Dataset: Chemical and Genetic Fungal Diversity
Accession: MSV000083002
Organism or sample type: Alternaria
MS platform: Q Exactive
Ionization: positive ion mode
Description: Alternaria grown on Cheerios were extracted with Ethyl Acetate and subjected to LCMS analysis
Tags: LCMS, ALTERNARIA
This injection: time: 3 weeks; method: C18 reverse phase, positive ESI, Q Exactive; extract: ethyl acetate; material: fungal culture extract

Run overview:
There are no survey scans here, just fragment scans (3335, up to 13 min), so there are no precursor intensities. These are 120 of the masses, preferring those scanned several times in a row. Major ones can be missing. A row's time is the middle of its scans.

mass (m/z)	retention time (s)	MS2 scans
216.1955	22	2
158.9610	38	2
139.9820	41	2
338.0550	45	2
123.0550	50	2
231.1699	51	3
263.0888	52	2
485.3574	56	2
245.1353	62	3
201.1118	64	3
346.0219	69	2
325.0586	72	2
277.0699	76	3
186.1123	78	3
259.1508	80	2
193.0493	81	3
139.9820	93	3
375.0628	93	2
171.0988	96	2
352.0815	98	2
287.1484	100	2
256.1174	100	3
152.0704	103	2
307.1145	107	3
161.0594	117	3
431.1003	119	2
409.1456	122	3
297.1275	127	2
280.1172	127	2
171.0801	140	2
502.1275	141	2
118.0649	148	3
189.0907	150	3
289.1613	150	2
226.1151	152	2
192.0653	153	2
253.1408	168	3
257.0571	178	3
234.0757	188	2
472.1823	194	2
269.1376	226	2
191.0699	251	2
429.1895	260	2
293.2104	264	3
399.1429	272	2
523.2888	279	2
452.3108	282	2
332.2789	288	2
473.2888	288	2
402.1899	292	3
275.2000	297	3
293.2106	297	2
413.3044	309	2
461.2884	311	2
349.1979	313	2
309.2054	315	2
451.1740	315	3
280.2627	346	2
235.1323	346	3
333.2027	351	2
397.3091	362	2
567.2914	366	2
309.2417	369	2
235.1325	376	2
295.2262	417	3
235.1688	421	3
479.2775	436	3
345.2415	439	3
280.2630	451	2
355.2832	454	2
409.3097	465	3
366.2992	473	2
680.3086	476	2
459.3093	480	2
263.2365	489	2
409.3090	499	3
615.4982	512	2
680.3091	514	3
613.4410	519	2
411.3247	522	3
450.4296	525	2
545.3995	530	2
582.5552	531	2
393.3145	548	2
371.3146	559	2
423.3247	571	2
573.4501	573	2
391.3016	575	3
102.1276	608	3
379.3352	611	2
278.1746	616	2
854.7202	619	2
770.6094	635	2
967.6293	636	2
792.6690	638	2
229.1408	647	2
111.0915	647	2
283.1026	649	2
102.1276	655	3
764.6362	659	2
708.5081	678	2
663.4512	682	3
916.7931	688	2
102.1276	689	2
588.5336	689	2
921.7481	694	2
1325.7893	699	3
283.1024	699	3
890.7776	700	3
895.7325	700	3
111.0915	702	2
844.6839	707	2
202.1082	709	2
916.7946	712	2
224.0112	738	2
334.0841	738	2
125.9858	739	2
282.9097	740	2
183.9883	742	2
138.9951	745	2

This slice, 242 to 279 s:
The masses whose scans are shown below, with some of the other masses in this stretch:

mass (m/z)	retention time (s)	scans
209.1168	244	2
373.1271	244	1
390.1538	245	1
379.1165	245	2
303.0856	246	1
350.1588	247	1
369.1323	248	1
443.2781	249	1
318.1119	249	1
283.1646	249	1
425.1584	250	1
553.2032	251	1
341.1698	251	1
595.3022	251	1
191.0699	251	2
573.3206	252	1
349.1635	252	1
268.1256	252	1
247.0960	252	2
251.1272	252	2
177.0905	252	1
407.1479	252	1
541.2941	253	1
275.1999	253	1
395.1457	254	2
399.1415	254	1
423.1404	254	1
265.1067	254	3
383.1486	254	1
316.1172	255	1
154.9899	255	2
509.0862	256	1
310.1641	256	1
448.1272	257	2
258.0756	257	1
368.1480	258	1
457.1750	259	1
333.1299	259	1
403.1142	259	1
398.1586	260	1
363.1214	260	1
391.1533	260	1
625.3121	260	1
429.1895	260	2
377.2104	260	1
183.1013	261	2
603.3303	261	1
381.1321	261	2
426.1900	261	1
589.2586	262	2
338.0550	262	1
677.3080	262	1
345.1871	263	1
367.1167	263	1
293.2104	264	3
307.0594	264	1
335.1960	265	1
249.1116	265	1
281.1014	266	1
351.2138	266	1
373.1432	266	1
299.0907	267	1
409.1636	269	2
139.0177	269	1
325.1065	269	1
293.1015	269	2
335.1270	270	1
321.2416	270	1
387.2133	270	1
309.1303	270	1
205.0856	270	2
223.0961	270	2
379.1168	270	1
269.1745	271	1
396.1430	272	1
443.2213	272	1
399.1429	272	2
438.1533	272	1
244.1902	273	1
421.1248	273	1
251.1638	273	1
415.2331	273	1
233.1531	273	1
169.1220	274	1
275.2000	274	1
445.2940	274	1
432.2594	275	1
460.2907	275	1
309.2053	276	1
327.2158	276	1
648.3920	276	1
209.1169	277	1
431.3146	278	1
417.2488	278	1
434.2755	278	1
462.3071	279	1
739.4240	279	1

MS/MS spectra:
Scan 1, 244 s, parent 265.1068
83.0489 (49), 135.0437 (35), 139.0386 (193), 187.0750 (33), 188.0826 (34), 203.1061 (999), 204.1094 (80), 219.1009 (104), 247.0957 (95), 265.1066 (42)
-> Likely formula C14H16O5 ([M+H]+, ion C14H17O5+). (p = 0.97).
Ranked candidates for C14H16O5 [M+H]+:
  Infectopyrone, COc1cc(C(C)=CC(C)=CC(=O)O)oc(=O)c1C, p=24%
  COc1cc(C(C)C2OC(=O)C=C2C)oc(=O)c1C, p=9%
  not listed, p=67%
Peak formulas, by exact mass:
  265.1066 precursor
  247.0957 C14H15O4+ (H2O lost)
  219.1009 C13H15O3+ (CH2O2 lost)
  203.1061 C13H15O2+ (CH2O3 lost)
  139.0386 C7H7O3+ (C7H10O2 lost)
  83.0489 C5H7O+ (C9H10O4 lost)

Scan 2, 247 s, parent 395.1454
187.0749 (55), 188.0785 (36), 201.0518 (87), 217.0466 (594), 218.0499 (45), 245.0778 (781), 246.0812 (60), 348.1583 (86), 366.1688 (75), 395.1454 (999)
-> Best ion formula, uncertain: C21H24NaO6+. (p = 0.84).
Peak formulas, by exact mass:
  395.1454 precursor
  245.0778 C12H14NaO4+ (C9H10O2 lost)
  217.0466 C10H10NaO4+ (C11H14O2 lost)
  201.0518 C10H10NaO3+ (C11H14O3 lost)
  187.0749 C12H11O2+

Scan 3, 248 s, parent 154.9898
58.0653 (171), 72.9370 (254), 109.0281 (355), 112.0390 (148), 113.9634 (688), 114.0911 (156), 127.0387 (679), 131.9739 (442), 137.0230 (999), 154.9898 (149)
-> Reads as iron adduct ion (FeC4H7N2O+). (p = 0.93)

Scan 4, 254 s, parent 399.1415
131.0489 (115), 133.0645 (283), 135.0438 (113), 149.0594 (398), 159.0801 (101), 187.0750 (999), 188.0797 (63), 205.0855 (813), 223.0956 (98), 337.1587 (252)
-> Likely formula C22H22O7 ([M+H]+, ion C22H23O7+). (p = 0.92).
Peak formulas, by exact mass:
  223.0956 C12H15O4+ (C10H8O3 lost)
  205.0855 C12H13O3+ (C10H10O4 lost)
  187.0750 C12H11O2+
  159.0801 C11H11O+
  149.0594 C9H9O2+
  135.0438 C8H7O2+
  133.0645 C9H9O+
  131.0489 C9H7O+

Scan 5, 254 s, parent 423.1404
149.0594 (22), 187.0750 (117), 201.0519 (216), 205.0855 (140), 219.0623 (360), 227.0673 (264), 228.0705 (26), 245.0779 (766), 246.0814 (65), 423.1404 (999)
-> Best ion formula, uncertain: C22H24NaO7+. (p = 0.61).
Ranked candidates for C22H24O7 [M+Na]+:
  Brevipolide H, COc1ccc(C=CC(=O)OC(C)C(=O)C2CC2C(O)C2CC=CC(=O)O2)cc1, p=16%
  not listed, p=84%
Peak formulas, by exact mass:
  423.1404 precursor
  245.0779 C12H14NaO4+ (C10H10O3 lost)
  227.0673 C12H12NaO3+ (C10H12O4 lost)
  219.0623 C10H12NaO4+
  205.0855 C12H13O3+
  201.0519 C10H10NaO3+
  187.0750 C12H11O2+

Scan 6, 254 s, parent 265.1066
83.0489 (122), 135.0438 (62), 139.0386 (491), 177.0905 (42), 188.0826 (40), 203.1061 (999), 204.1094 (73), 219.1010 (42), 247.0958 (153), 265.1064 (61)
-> Composition C14H17O5+; not identified further. (p = 1.00).
Peak formulas, by exact mass:
  265.1064 precursor
  247.0958 C14H15O4+ (H2O lost)
  219.1010 C13H15O3+ (CH2O2 lost)
  203.1061 C13H15O2+ (CH2O3 lost)
  177.0905 C11H13O2+ (C3H4O3 lost)
  139.0386 C7H7O3+ (C7H10O2 lost)
  135.0438 C8H7O2+ (C6H10O3 lost)
  83.0489 C5H7O+ (C9H10O4 lost)

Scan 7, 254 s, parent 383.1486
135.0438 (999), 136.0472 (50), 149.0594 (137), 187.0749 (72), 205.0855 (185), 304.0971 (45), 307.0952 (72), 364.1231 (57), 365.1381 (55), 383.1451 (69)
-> Best ion formula, uncertain: C22H23O6+. (p = 0.59).
Peak formulas, by exact mass:
  383.1451 precursor
  365.1381 C22H21O5+ (H2O lost)
  307.0952 C19H15O4+ (C3H8O2 lost)
  205.0855 C12H13O3+ (C10H10O3 lost)
  187.0749 C12H11O2+ (C10H12O4 lost)
  149.0594 C9H9O2+
  135.0438 C8H7O2+

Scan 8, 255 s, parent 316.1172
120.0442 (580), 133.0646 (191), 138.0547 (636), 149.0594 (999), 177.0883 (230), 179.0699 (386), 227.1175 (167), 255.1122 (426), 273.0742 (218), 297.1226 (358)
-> Best ion formula, uncertain: C17H18NO5+. (p = 0.78).
Peak formulas, by exact mass:
  179.0699 C10H11O3+ (C7H7NO2 lost)
  149.0594 C9H9O2+ (C8H9NO3 lost)
  138.0547 C7H8NO2+ (C10H10O3 lost)
  133.0646 C9H9O+ (C8H9NO4 lost)
  120.0442 C7H6NO+ (C10H12O4 lost)

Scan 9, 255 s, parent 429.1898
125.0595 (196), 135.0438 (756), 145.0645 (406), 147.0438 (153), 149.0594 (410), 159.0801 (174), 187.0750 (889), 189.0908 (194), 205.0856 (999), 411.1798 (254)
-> Best ion formula, uncertain: C24H29O7+. This ion alone may not settle the call. (p = 0.77).
Peak formulas, by exact mass:
  411.1798 C24H27O6+ (H2O lost)
  205.0856 C12H13O3+
  189.0908 C12H13O2+
  187.0750 C12H11O2+
  159.0801 C11H11O+
  149.0594 C9H9O2+
  147.0438 C9H7O2+
  145.0645 C10H9O+
  135.0438 C8H7O2+
  125.0595 C7H9O2+

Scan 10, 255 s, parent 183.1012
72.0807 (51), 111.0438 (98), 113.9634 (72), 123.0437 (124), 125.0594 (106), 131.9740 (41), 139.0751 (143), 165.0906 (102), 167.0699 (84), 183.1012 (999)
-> Likely formula C10H14O3 ([M+H]+, ion C10H15O3+). (p = 0.87).
Peak formulas, by exact mass:
  183.1012 precursor
  167.0699 C9H11O3+ (CH4 lost)
  165.0906 C10H13O2+ (H2O lost)
  139.0751 C8H11O2+ (C2H4O lost)
  125.0594 C7H9O2+ (C3H6O lost)
  123.0437 C7H7O2+ (C3H8O lost)
  111.0438 C6H7O2+ (C4H8O lost)

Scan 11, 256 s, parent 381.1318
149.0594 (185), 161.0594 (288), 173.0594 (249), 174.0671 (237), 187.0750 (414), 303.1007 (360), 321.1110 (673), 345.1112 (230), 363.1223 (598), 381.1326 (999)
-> Composition C22H21O6+; not identified further. (p = 0.98).
Peak formulas, by exact mass:
  381.1326 precursor
  363.1223 C22H19O5+ (H2O lost)
  345.1112 C22H17O4+ (2 H2O lost)
  321.1110 C20H17O4+ (C2H4O2 lost)
  303.1007 C20H15O3+ (C2H6O3 lost)
  187.0750 C12H11O2+ (C10H10O4 lost)
  174.0671 C11H10O2+•
  173.0594 C11H9O2+
  161.0594 C10H9O2+
  149.0594 C9H9O2+

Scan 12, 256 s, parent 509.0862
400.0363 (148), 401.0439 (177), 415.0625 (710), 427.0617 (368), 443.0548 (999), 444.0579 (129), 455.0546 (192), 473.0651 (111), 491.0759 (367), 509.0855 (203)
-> Reads as iron adduct ion (FeC17H29N2O10S+). (p = 0.67)

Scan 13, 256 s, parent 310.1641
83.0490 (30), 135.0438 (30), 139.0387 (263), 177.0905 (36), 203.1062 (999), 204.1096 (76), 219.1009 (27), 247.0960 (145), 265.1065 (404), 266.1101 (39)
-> Likely formula C16H20O5 ([M+NH4]+, ion C16H24NO5+). (p = 0.86).
Peak formulas, by exact mass:
  265.1065 C14H17O5+ (C2H7N lost)
  247.0960 C14H15O4+
  203.1062 C13H15O2+ (C3H9NO3 lost)
  139.0387 C7H7O3+ (C9H17NO2 lost)

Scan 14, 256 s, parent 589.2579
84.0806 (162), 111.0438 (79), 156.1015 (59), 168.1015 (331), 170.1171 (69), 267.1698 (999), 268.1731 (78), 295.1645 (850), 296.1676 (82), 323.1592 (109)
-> By mass alone: 170.1171 C9H16NO2+, 156.1015 C8H14NO2+, 111.0438 C6H7O2+, 84.0806 C5H10N+. Possible markers: 84.0806 (lysine or pipecolate immonium). Tentative formulas, best first: C30H41N2O8S+, score 0.10. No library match.

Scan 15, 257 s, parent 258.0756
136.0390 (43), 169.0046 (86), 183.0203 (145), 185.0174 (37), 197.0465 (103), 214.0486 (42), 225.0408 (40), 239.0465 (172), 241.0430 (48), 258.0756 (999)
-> Best ion formula, uncertain: C14H12NO4+. A better scan would help confirm this.

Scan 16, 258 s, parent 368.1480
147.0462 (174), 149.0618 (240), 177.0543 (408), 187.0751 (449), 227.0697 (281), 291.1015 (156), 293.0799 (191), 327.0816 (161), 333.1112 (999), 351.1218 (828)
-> Best ion formula, uncertain: C21H22NO5+. (p = 0.82).
Peak formulas, by exact mass:
  351.1218 C21H19O5+ (NH3 lost)
  333.1112 C21H17O4+ (H2O + NH3 lost)
  293.0799 C18H13O4+ (C3H9NO lost)
  291.1015 C19H15O3+ (C2H7NO2 lost)
  227.0697 C14H11O3+ (C7H11NO2 lost)
  187.0751 C12H11O2+ (C9H11NO3 lost)
  177.0543 C10H9O3+ (C11H13NO2 lost)

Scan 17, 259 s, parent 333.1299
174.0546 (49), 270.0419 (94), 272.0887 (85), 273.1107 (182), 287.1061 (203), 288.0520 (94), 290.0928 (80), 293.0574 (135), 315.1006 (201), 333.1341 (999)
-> No confident formula. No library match.

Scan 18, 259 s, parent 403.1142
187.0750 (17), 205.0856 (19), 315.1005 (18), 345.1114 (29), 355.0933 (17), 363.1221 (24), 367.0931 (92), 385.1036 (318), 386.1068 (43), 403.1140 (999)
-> Best ion formula, uncertain: C19H24KO7+. This ion alone may not settle the call. (p = 0.53).
Peak formulas, by exact mass:
  403.1140 precursor
  385.1036 C19H22KO6+ (H2O lost)
  367.0931 C19H20KO5+ (2 H2O lost)
  355.0933 C18H20KO5+ (CH4O2 lost)
  205.0856 C12H13O3+ (C7H11KO4 lost)
  187.0750 C12H11O2+

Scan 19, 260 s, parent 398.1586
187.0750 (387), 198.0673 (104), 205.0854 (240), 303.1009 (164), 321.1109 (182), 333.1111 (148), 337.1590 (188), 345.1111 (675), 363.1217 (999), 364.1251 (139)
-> Likely formula C22H20O6 ([M+NH4]+, ion C22H24NO6+). (p = 0.92).
Peak formulas, by exact mass:
  363.1217 C22H19O5+ (H2O + NH3 lost)
  345.1111 C22H17O4+ (2 H2O + NH3 lost)
  333.1111 C21H17O4+
  321.1109 C20H17O4+ (C2H7NO2 lost)
  303.1009 C20H15O3+
  205.0854 C12H13O3+ (C10H11NO3 lost)
  198.0673 C13H10O2+•
  187.0750 C12H11O2+

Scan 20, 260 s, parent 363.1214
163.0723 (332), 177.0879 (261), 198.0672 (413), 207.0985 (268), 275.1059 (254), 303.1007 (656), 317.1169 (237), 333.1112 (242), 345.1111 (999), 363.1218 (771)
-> Elutes with scan 19, and together they fit one molecule, C22H20O6, as [M+NH4]+ there and [M+H-H2O]+ here. So this ion is probably C22H19O5+.
Peak formulas, by exact mass:
  363.1218 precursor
  345.1111 C22H17O4+ (H2O lost)
  333.1112 C21H17O4+ (CH2O lost)
  317.1169 C21H17O3+ (CH2O2 lost)
  303.1007 C20H15O3+ (C2H4O2 lost)
  275.1059 C19H15O2+ (C3H4O3 lost)
  198.0672 C13H10O2+•

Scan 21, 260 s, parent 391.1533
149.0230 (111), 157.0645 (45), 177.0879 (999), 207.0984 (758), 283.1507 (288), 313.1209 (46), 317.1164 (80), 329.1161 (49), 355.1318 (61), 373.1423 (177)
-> Best ion formula, uncertain: C24H23O5+. This ion alone may not settle the call. Some main peaks are unassigned, so the spectrum may be mixed.

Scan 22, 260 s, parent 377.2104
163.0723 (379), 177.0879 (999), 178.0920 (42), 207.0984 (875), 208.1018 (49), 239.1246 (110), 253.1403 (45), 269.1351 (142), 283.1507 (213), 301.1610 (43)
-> Best ion formula, uncertain: C25H29O3+. This ion alone may not settle the call. Some main peaks are unassigned, so the spectrum may be mixed.

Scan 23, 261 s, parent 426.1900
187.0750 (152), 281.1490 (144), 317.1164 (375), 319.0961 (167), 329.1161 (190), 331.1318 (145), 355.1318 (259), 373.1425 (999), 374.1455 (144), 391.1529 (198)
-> Likely formula C24H24O6 ([M+NH4]+, ion C24H28NO6+). (p = 0.92).
Peak formulas, by exact mass:
  391.1529 C24H23O5+ (H2O + NH3 lost)
  373.1425 C24H21O4+ (2 H2O + NH3 lost)
  355.1318 C24H19O3+
  331.1318 C22H19O3+
  329.1161 C22H17O3+
  317.1164 C21H17O3+
  187.0750 C12H11O2+

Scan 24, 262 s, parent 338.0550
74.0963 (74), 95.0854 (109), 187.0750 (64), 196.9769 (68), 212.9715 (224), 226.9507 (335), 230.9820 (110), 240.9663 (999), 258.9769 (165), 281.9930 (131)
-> Likely inorganic or metal-containing ion. (p = 0.80)

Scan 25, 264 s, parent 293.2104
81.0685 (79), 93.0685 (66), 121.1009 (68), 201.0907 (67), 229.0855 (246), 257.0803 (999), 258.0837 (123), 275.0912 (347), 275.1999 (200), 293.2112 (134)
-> Composition C18H29O3+; not identified further. A better scan would help confirm this. Some main peaks are unassigned, so the spectrum may be mixed.

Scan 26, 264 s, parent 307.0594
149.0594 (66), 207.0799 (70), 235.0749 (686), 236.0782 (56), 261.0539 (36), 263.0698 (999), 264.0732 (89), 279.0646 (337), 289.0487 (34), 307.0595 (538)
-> Composition C18H11O5+; not identified further. (p = 1.00).
Peak formulas, by exact mass:
  307.0595 precursor
  279.0646 C17H11O4+ (CO lost)
  263.0698 C17H11O3+ (CO2 lost)
  235.0749 C16H11O2+ (C2O3 lost)
  207.0799 C15H11O+ (C3O4 lost)

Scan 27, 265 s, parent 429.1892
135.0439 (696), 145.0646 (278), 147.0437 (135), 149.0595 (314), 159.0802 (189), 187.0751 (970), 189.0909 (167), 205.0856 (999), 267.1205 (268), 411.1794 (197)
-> Losses from the precursor: H2O to 411.1794. No confident formula. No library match.

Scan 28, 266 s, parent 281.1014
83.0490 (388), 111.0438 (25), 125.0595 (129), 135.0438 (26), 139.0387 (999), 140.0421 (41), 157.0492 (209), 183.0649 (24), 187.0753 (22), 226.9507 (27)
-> Likely formula C14H16O6 ([M+H]+, ion C14H17O6+). (p = 0.86).
Peak formulas, by exact mass:
  157.0492 C7H9O4+ (C7H8O2 lost)
  139.0387 C7H7O3+ (C7H10O3 lost)
  125.0595 C7H9O2+ (C7H8O4 lost)
  83.0490 C5H7O+ (C9H10O5 lost)

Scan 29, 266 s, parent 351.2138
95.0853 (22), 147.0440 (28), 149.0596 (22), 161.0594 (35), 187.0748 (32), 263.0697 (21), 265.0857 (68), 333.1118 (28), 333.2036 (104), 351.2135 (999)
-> Likely formula C18H32O5 ([M+Na]+, ion C18H32NaO5+). A better scan would help confirm this. (p = 0.91).
Peak formulas, by exact mass:
  351.2135 precursor
  333.2036 C18H30NaO4+ (H2O lost)
  161.0594 C10H9O2+
  149.0596 C9H9O2+
  147.0440 C9H7O2+
  95.0853 C7H11+

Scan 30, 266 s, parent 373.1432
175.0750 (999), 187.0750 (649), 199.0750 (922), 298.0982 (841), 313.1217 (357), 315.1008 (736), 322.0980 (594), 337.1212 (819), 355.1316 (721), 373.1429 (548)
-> Best ion formula, uncertain: C24H21O4+. (p = 0.78).
Peak formulas, by exact mass:
  373.1429 precursor
  355.1316 C24H19O3+ (H2O lost)
  337.1212 C24H17O2+ (2 H2O lost)
  322.0980 C23H14O2+•
  315.1008 C21H15O3+ (C3H6O lost)
  313.1217 C22H17O2+ (C2H4O2 lost)
  298.0982 C21H14O2+•
  199.0750 C13H11O2+ (C11H10O2 lost)
  187.0750 C12H11O2+ (C12H10O2 lost)
  175.0750 C11H11O2+ (C13H10O2 lost)

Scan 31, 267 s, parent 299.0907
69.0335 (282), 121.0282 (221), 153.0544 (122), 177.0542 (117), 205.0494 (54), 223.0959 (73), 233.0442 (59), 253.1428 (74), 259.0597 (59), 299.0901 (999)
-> Composition C17H15O5+; not identified further. (p = 0.99).
Peak formulas, by exact mass:
  299.0901 precursor
  259.0597 C14H11O5+ (C3H4 lost)
  233.0442 C12H9O5+ (C5H6 lost)
  205.0494 C11H9O4+ (C6H6O lost)
  177.0542 C10H9O3+ (C7H6O2 lost)
  153.0544 C8H9O3+ (C9H6O2 lost)
  121.0282 C7H5O2+ (C10H10O3 lost)
  69.0335 C4H5O+

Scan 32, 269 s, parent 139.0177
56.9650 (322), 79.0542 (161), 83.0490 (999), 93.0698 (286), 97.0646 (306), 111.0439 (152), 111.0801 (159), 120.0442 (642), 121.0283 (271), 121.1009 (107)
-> Reads as calcium adduct ion (CaC4H7N2O+). A better scan would help confirm this. (p = 0.77)

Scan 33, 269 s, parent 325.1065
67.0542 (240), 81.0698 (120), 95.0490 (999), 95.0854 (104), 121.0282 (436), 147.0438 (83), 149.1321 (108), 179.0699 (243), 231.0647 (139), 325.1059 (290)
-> Composition C19H17O5+; not identified further. (p = 0.98).
Peak formulas, by exact mass:
  325.1059 precursor
  231.0647 C13H11O4+ (C6H6O lost)
  179.0699 C10H11O3+ (C9H6O2 lost)
  147.0438 C9H7O2+ (C10H10O3 lost)
  121.0282 C7H5O2+
  95.0854 C7H11+
  95.0490 C6H7O+
  81.0698 C6H9+
  67.0542 C5H7+

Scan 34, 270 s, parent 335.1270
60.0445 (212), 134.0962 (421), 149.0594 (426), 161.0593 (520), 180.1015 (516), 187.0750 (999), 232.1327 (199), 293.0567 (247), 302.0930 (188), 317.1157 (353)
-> Best ion formula, uncertain: C21H19O4+. (p = 0.78).
Peak formulas, by exact mass:
  317.1157 C21H17O3+ (H2O lost)
  302.0930 C20H14O3+•
  187.0750 C12H11O2+ (C9H8O2 lost)
  161.0593 C10H9O2+ (C11H10O2 lost)
  149.0594 C9H9O2+ (C12H10O2 lost)

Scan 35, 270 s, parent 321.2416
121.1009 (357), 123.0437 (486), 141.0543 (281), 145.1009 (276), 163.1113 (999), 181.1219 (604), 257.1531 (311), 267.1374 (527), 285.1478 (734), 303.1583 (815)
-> Likely formula C20H32O3 ([M+H]+, ion C20H33O3+). (p = 0.84).
Peak formulas, by exact mass:
  181.1219 C11H17O2+ (C9H16O lost)
  163.1113 C11H15O+ (C9H18O2 lost)
  145.1009 C11H13+ (C9H20O3 lost)
  141.0543 C7H9O3+ (C13H24 lost)
  123.0437 C7H7O2+ (C13H26O lost)
  121.1009 C9H13+

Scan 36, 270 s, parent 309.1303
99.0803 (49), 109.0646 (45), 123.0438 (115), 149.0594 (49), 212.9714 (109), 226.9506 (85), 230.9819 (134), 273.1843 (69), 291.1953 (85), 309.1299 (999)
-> By mass alone: 123.0438 C7H7O2+, 109.0646 C7H9O+, 99.0803 C6H11O+. No confident formula. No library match.

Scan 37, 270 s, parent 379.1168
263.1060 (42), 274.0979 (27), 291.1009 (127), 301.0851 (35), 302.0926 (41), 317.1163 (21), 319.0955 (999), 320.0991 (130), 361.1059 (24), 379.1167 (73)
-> Composition C22H19O6+; not identified further. (p = 1.00).
Peak formulas, by exact mass:
  379.1167 precursor
  319.0955 C20H15O4+ (C2H4O2 lost)
  291.1009 C19H15O3+ (C3H4O3 lost)
  263.1060 C18H15O2+ (C4H4O4 lost)

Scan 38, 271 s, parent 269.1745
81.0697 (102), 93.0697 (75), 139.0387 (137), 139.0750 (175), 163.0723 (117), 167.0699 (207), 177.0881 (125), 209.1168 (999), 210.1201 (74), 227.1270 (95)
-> Best ion formula, uncertain: C15H25O4+. (p = 0.81).
Peak formulas, by exact mass:
  227.1270 C12H19O4+ (C3H6 lost)
  209.1168 C12H17O3+ (C3H8O lost)
  167.0699 C9H11O3+ (C6H14O lost)
  139.0750 C8H11O2+ (C7H14O2 lost)
  139.0387 C7H7O3+ (C8H18O lost)
  93.0697 C7H9+ (C8H16O4 lost)
  81.0697 C6H9+ (C9H16O4 lost)

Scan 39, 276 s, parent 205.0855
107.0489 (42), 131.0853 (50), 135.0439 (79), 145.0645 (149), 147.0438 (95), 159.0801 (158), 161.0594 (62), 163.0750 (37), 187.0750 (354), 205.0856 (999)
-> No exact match. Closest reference: 8-hydroxy-3-(4-oxopentyl)-3,4-dihydroisochromen-1-one, CC(=O)CCCC1Cc2cccc(O)c2C(=O)O1 ([M+H-H2O]+ 231.1016), shifted by -26.0157 (-C2H2). That gives C12H13O3+. The link is tentative.
Peak formulas, by exact mass:
  205.0856 precursor
  187.0750 C12H11O2+ (H2O lost)
  163.0750 C10H11O2+ (C2H2O lost)
  161.0594 C10H9O2+ (C2H4O lost)
  159.0801 C11H11O+ (CH2O2 lost)
  147.0438 C9H7O2+ (C3H6O lost)
  145.0645 C10H9O+ (C2H4O2 lost)
  135.0439 C8H7O2+ (C4H6O lost)
  131.0853 C10H11+ (C2H2O3 lost)
  107.0489 C7H7O+ (C5H6O2 lost)

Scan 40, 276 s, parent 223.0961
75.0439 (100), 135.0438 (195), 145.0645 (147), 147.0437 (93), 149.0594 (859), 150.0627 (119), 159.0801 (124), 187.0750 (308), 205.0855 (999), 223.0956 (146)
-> Likely formula C12H14O4 ([M+H]+, ion C12H15O4+). (p = 0.98).
Peak formulas, by exact mass:
  223.0956 precursor
  205.0855 C12H13O3+ (H2O lost)
  187.0750 C12H11O2+ (2 H2O lost)
  159.0801 C11H11O+ (CH2O2 + H2O lost)
  149.0594 C9H9O2+ (C3H6O2 lost)
  147.0437 C9H7O2+ (C3H8O2 lost)
  145.0645 C10H9O+ (C2H6O3 lost)
  135.0438 C8H7O2+ (C4H8O2 lost)
  75.0439 C3H7O2+ (C9H8O2 lost)

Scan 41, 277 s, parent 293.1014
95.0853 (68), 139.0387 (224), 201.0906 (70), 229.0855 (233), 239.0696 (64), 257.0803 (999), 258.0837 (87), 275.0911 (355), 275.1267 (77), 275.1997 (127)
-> [M+H]+ of C15H16O6. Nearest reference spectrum Altenuene, COc1cc(O)c2c(c1)C1=CC(O)C(O)CC1(C)OC2=O; the fit is partial, so an isomer is as likely. Class: Organoheterocyclic compounds > Benzopyrans.
Peak formulas, by exact mass:
  275.0911 C15H15O5+ (H2O lost)
  257.0803 C15H13O4+ (2 H2O lost)
  239.0696 C15H11O3+ (3 H2O lost)
  229.0855 C14H13O3+ (CH2O2 + H2O lost)
  201.0906 C13H13O2+ (C2H4O4 lost)

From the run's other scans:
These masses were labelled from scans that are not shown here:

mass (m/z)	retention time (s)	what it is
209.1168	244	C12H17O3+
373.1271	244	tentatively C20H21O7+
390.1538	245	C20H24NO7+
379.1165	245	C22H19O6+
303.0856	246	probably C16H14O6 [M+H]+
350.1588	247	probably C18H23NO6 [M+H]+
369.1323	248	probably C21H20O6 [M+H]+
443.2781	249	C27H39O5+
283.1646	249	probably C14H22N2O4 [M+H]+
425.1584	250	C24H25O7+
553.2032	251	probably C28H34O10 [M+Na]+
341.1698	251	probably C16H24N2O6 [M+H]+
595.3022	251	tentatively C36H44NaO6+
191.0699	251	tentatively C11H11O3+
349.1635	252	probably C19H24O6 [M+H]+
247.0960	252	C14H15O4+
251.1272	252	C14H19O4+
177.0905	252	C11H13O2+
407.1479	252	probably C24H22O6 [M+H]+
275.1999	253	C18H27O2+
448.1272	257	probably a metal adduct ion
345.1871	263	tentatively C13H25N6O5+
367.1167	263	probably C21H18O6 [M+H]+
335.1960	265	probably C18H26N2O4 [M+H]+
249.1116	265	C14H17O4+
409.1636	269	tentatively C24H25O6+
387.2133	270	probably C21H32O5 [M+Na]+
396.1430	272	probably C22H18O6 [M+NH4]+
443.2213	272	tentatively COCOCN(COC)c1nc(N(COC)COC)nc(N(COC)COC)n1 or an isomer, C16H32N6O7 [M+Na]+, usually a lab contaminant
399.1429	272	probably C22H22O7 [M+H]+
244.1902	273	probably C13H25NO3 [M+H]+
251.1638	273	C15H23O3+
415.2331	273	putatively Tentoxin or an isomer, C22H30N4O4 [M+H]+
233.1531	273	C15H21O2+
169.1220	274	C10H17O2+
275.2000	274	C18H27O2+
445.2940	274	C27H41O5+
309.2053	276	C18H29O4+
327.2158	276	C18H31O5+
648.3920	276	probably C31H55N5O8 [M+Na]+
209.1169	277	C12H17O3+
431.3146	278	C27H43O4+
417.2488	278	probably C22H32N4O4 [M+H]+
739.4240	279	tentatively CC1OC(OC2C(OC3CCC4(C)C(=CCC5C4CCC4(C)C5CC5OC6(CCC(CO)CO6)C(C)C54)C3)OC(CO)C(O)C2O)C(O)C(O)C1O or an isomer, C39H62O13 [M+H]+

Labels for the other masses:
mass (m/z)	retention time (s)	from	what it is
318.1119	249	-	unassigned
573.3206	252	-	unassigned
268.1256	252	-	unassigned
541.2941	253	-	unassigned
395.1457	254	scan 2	tentatively C21H24NaO6+
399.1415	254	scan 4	probably C22H22O7 [M+H]+
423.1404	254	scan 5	tentatively C22H24NaO7+
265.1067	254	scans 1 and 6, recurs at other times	probably C14H16O5 [M+H]+ (perhaps background, or a peak's tail)
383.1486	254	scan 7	tentatively C22H23O6+
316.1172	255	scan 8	tentatively C17H18NO5+
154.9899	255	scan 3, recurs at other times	probably an iron adduct ion (perhaps background, or a peak's tail)
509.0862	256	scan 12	probably an iron adduct ion
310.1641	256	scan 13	probably C16H20O5 [M+NH4]+
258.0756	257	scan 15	tentatively C14H12NO4+
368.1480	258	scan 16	tentatively C21H22NO5+
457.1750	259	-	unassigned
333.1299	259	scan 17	unassigned
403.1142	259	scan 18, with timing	tentatively C19H24KO7+, though it may just be [M+Na]+ of the molecule that gives 398.1586 (C22H20O6)
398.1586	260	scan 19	probably C22H20O6 [M+NH4]+
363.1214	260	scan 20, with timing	probably [M+H-H2O]+ of the molecule that gives 398.1586 (C22H20O6)
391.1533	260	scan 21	tentatively C24H23O5+ (the spectrum may be mixed)
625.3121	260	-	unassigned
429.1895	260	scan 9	tentatively C24H29O7+
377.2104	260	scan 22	tentatively C25H29O3+ (the spectrum may be mixed)
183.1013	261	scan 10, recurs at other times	probably C10H14O3 [M+H]+ (perhaps background, or a peak's tail)
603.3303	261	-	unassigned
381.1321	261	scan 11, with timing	probably [M+H]+ of the molecule that gives 398.1586 (C22H20O6)
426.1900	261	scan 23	probably C24H24O6 [M+NH4]+
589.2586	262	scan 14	unassigned
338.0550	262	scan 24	probably an inorganic or metal-containing ion
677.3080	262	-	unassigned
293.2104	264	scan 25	probably C18H29O3+ (the spectrum may be mixed)
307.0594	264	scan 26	C18H11O5+
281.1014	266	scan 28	probably C14H16O6 [M+H]+
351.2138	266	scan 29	probably C18H32O5 [M+Na]+
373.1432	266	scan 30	tentatively C24H21O4+
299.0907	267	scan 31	C17H15O5+
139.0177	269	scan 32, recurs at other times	probably a calcium adduct ion (perhaps background, or a peak's tail)
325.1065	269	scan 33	C19H17O5+
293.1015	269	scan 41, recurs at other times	tentatively Altenuene or an isomer, C15H16O6 [M+H]+ (perhaps background, or a peak's tail)
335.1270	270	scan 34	tentatively C21H19O4+
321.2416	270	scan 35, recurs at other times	probably C20H32O3 [M+H]+ (perhaps background, or a peak's tail)
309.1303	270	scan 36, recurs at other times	unassigned (perhaps background, or a peak's tail)
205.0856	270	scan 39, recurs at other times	C12H13O3+ (perhaps background, or a peak's tail)
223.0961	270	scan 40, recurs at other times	probably C12H14O4 [M+H]+ (perhaps background, or a peak's tail)
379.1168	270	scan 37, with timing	probably [M+H]+ of the molecule that gives 396.1430 (C22H18O6)
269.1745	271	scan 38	tentatively C15H25O4+
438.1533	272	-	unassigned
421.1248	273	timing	probably [M+Na]+ of the molecule that gives 399.1429 (C22H22O7)
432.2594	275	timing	probably [M+NH4]+ of the molecule that gives 415.2331 (putatively Tentoxin or an isomer)
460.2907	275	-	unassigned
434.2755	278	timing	probably [M+NH4]+ of the molecule that gives 417.2488 (C22H32N4O4)
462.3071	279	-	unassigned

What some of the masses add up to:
- At 260 s, 3 masses probably come from one molecule, C22H20O6: 398.1586 [M+NH4]+, 381.1321 [M+H]+ and 363.1214 [M+H-H2O]+.
- At 272 s, 2 masses probably come from one molecule, C22H18O6: 396.1430 [M+NH4]+ and 379.1168 [M+H]+.
- At 272 s, 2 masses probably come from one molecule, C22H22O7: 399.1429 [M+H]+ and 421.1248 [M+Na]+.
- At 273 s, 2 masses probably come from one molecule, putatively Tentoxin or an isomer (C22H30N4O4): 415.2331 [M+H]+ and 432.2594 [M+NH4]+.
- At 278 s, 2 masses probably come from one molecule, C22H32N4O4: 417.2488 [M+H]+ and 434.2755 [M+NH4]+.